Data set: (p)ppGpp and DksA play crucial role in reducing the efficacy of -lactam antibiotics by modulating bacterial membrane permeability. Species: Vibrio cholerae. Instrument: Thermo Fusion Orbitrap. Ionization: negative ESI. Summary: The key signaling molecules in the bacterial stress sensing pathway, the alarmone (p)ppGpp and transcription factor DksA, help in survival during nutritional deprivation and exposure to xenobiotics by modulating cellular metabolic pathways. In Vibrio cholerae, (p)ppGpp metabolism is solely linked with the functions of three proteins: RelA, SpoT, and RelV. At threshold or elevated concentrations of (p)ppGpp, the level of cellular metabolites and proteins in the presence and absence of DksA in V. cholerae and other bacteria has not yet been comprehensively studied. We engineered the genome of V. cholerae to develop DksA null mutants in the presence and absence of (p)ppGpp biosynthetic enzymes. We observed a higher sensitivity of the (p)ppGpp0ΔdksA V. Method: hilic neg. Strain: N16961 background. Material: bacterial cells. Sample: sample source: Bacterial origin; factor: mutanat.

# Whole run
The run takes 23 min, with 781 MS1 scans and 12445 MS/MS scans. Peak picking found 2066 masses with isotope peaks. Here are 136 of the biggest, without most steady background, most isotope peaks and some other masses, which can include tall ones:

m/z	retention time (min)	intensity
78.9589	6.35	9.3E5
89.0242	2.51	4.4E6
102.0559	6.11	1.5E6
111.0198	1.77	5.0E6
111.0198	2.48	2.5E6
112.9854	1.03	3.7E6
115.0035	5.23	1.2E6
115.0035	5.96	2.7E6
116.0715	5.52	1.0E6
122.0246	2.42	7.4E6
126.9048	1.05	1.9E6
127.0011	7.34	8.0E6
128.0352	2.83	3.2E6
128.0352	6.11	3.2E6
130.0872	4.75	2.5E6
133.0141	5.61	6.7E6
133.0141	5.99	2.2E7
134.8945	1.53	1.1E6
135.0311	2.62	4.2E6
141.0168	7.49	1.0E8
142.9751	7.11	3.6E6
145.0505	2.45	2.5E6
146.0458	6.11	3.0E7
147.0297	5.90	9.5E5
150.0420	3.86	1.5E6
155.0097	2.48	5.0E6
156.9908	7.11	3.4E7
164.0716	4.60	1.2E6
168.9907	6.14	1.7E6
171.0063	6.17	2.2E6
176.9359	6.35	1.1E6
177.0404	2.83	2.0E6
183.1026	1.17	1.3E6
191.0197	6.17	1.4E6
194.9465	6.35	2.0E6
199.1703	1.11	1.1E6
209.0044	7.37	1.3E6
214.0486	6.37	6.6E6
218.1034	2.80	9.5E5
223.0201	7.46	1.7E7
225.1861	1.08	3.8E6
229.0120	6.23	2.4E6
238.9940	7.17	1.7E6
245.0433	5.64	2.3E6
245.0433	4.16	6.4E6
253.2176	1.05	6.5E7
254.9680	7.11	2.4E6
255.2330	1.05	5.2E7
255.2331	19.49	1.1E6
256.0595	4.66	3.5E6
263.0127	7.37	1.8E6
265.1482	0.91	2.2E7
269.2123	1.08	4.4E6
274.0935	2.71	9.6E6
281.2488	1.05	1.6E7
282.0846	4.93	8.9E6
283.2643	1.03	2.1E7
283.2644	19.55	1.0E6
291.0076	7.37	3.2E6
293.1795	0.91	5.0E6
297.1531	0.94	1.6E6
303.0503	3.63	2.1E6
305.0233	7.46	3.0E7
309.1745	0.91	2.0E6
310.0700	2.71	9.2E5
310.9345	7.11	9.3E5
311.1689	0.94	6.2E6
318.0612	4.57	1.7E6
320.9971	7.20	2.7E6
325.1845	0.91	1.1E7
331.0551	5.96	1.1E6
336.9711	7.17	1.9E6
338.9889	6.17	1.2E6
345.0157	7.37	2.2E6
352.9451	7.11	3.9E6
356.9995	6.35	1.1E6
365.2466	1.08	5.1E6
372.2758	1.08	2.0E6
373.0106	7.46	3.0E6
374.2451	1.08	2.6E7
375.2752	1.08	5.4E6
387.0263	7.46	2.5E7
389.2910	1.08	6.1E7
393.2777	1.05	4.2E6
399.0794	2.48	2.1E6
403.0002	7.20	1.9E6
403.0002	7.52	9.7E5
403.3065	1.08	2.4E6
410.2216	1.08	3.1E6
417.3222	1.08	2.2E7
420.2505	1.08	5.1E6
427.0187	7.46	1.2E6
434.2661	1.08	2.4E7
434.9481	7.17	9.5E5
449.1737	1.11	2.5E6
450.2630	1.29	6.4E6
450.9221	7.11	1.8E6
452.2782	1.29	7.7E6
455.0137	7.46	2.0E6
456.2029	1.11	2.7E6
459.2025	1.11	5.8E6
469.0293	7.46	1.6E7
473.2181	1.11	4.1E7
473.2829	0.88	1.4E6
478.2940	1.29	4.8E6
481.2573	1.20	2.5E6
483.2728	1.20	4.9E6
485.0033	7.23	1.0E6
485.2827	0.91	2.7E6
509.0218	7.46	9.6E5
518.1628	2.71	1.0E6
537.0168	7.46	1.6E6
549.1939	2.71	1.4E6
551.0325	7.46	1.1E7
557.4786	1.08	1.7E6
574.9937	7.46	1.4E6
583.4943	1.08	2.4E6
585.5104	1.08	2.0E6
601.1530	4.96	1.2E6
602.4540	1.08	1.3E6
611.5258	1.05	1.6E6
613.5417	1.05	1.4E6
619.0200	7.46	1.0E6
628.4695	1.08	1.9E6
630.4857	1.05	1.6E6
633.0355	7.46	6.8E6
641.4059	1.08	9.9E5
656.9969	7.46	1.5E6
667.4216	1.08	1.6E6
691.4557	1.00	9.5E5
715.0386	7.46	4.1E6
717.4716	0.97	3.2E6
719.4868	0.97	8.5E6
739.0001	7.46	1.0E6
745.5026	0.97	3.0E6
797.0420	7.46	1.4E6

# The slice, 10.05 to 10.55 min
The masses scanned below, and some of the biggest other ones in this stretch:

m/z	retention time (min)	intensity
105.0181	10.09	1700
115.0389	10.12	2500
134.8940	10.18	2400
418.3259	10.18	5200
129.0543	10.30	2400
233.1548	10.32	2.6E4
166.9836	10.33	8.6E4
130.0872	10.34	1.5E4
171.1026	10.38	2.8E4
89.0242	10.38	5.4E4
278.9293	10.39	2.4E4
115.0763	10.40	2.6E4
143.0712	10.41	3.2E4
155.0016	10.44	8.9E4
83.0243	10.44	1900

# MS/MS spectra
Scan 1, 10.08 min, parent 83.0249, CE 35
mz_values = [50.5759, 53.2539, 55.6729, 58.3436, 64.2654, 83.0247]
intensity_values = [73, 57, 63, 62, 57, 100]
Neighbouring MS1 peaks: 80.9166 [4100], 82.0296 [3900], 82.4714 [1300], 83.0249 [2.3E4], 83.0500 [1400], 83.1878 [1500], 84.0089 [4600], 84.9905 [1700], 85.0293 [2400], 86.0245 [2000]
Tentative composition C3H3N2O-. This scan alone may not settle the call. Some main peaks are unassigned, so the spectrum may be mixed.

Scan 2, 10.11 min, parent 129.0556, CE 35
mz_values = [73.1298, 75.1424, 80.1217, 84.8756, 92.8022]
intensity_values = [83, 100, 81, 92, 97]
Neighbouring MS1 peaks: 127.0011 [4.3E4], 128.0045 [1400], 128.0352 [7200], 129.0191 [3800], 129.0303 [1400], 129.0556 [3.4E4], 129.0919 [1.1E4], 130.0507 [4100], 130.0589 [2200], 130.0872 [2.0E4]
Tentative composition C6H9O3-. This scan alone may not settle the call. Some main peaks are unassigned, so the spectrum may be mixed.

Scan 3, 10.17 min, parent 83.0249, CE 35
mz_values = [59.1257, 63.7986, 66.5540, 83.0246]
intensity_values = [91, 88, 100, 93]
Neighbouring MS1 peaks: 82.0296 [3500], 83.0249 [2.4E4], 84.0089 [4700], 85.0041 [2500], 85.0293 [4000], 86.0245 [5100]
Tentative composition C3H3N2O-. This scan alone may not settle the call. Some main peaks are unassigned, so the spectrum may be mixed.

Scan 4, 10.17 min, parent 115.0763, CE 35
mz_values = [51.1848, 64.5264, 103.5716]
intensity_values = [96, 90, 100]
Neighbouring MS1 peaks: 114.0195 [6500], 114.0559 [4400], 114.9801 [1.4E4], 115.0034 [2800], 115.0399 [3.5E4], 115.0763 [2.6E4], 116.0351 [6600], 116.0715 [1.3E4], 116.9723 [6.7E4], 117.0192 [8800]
Tentative composition C6H11O2-. This scan alone may not settle the call. Some main peaks are unassigned, so the spectrum may be mixed. The spectrum may be mixed.

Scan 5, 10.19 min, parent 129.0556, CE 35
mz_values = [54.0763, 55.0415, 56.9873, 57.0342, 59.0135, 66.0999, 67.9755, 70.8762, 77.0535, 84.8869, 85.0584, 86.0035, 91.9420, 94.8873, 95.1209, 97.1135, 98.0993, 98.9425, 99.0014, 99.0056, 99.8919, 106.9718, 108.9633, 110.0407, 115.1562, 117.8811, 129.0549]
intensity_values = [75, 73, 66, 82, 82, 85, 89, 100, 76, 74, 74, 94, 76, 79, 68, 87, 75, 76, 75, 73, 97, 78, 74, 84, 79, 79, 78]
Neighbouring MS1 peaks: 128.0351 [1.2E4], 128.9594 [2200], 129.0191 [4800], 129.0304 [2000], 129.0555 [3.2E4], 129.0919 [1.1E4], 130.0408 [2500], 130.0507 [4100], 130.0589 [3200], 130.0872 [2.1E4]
Ion formula C6H9O3-; adduct and structure open. This scan alone may not settle the call. Some main peaks are unassigned, so the spectrum may be mixed.

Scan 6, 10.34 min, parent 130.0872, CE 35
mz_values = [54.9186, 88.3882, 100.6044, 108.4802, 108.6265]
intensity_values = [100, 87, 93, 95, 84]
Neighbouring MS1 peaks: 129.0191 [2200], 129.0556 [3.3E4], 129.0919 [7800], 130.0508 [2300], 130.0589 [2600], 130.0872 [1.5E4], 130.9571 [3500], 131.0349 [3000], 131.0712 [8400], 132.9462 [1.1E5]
Tentative composition C6H12NO2-. This scan alone may not settle the call. Some main peaks are unassigned, so the spectrum may be mixed.

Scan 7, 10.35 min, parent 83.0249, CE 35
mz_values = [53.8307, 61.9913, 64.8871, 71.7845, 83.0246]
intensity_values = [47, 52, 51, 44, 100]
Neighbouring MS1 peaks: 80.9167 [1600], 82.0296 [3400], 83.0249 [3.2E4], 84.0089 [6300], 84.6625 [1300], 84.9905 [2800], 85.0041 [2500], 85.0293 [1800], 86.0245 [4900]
Tentative composition C3H3N2O-. This scan alone may not settle the call. Some main peaks are unassigned, so the spectrum may be mixed.

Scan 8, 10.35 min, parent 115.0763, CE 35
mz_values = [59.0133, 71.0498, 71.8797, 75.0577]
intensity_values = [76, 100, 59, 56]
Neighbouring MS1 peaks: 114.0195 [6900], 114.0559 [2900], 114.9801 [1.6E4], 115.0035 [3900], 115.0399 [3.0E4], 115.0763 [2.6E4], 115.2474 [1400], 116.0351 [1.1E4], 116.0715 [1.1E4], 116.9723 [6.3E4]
Precursor loses C4H8 to 59.0133. Assigned ions: 71.0498 C4H7O-, 59.0133 C2H3O2-. Likely formula C6H12O2 ([M-H]-, ion C6H11O2-). Estimated probability 0.74. The spectrum may be mixed.
Ranked candidates for C6H12O2 [M-H]-:
  CCC(C)CC(=O)O 25%
  2,3-dimethylbutyric acid, CC(C)C(C)C(=O)O 4%
  4-Methylvaleric acid, CC(C)CCC(=O)O 4%
  none of these 67%

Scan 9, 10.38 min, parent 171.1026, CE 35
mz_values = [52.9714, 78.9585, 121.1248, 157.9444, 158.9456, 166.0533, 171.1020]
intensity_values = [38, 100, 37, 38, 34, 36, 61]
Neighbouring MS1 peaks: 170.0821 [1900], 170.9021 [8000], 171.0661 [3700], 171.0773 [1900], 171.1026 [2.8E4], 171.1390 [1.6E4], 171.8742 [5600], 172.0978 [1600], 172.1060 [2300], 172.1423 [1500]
Tentative composition C9H15O3-. Some main peaks are unassigned, so the spectrum may be mixed. The spectrum may be mixed.

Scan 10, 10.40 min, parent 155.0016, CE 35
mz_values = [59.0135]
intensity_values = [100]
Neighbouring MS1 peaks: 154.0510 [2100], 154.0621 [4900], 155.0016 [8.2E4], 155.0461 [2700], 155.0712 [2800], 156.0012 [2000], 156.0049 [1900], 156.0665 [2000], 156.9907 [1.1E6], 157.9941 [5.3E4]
Tentative composition C3H7O5S-. This spectrum alone may not be enough to confirm it. Estimated probability 0.78.
Ranked candidates for C3H8O5S [M-H]-:
  LLQ, O=S(=O)(O)CC(O)CO 45%
  2,2-dihydroxypropane-1-sulfonic acid, CC(O)(O)CS(=O)(=O)O 3%
  none of these 52%

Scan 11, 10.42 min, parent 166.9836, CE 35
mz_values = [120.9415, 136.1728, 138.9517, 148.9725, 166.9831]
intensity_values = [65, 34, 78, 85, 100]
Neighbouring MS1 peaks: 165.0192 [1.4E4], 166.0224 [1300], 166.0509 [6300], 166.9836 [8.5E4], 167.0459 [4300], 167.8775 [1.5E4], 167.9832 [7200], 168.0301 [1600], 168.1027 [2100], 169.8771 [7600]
Likely inorganic or metal-containing ion. Estimated probability 0.65.

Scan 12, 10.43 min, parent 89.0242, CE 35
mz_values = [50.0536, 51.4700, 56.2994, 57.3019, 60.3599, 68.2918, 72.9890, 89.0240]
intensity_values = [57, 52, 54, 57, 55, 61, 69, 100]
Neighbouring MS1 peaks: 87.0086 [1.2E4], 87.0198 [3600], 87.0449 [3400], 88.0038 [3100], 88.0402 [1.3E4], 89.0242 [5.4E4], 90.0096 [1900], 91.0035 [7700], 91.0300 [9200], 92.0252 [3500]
Tentative composition C3H5O3-. This scan alone may not settle the call. Some main peaks are unassigned, so the spectrum may be mixed.

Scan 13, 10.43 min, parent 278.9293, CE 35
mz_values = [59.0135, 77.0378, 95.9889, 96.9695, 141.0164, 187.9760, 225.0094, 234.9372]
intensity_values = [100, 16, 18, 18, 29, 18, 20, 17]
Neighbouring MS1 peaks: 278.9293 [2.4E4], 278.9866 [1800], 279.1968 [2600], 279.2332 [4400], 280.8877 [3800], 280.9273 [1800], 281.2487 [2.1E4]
Probably not a sample metabolite as such: salt cluster ion, C4H6O8ClNaK-. This scan alone may not settle the call. Estimated probability 0.95.

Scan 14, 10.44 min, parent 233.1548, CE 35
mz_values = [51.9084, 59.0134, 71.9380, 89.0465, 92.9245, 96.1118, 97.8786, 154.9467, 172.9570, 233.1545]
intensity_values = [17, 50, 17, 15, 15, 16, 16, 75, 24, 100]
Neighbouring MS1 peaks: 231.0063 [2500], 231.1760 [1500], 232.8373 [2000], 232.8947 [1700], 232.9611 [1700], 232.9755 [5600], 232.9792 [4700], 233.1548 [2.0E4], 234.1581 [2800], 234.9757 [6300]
Tentative composition C15H21O2-. This scan alone may not settle the call. Some main peaks are unassigned, so the spectrum may be mixed.

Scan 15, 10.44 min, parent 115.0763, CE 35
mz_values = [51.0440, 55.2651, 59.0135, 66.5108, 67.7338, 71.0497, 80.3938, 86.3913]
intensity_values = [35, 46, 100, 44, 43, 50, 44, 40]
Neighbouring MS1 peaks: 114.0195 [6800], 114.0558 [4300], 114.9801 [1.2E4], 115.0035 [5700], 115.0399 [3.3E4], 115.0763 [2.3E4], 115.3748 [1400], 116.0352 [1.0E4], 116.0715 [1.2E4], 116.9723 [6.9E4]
Precursor loses C4H8 to 59.0135. Assigned product ions: 71.0497 C4H7O-, 59.0135 C2H3O2-. Likely formula C6H12O2 ([M-H]-, ion C6H11O2-). Some main peaks are unassigned, so the spectrum may be mixed. The spectrum may be mixed.

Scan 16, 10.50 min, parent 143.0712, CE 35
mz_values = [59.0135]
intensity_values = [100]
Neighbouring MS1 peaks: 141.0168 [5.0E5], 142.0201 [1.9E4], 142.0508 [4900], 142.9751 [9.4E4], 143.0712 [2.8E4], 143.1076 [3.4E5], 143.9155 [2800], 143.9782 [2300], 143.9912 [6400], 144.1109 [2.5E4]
Likely formula C7H12O3 ([M-H]-, ion C7H11O3-). Estimated probability 0.77. The spectrum may be mixed.

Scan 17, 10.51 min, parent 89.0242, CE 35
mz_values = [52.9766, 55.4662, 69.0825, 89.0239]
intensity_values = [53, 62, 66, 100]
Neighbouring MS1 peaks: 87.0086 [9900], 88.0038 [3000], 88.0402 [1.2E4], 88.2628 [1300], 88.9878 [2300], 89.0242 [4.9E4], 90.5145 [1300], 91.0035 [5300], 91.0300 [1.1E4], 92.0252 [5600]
Tentative composition C3H5O3-. This scan alone may not settle the call. Some main peaks are unassigned, so the spectrum may be mixed.

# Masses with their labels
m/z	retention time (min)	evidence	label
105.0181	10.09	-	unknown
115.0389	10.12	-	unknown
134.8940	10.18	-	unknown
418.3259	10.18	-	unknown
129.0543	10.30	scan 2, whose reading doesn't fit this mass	unknown
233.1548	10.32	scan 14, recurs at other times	tentatively C15H21O2- (the spectrum may be mixed) (perhaps background, or a peak's tail)
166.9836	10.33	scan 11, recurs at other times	probably an inorganic or metal-containing ion (perhaps background, or a peak's tail)
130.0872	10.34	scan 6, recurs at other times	tentatively C6H12NO2- (the spectrum may be mixed) (perhaps background, or a peak's tail)
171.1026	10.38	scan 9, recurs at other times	tentatively C9H15O3- (the spectrum may be mixed) (perhaps background, or a peak's tail)
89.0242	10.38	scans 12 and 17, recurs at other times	tentatively C3H5O3- (the spectrum may be mixed) (perhaps background, or a peak's tail)
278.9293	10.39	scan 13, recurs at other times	probably a salt cluster ion (perhaps background, or a peak's tail)
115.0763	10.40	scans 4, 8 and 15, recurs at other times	probably C6H12O2 [M-H]- (the spectrum may be mixed) (perhaps background, or a peak's tail)
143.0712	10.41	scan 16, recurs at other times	probably C7H12O3 [M-H]- (the spectrum may be mixed) (perhaps background, or a peak's tail)
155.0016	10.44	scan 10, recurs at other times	tentatively C3H7O5S- (perhaps background, or a peak's tail)
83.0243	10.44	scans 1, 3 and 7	tentatively C3H3N2O- (the spectrum may be mixed)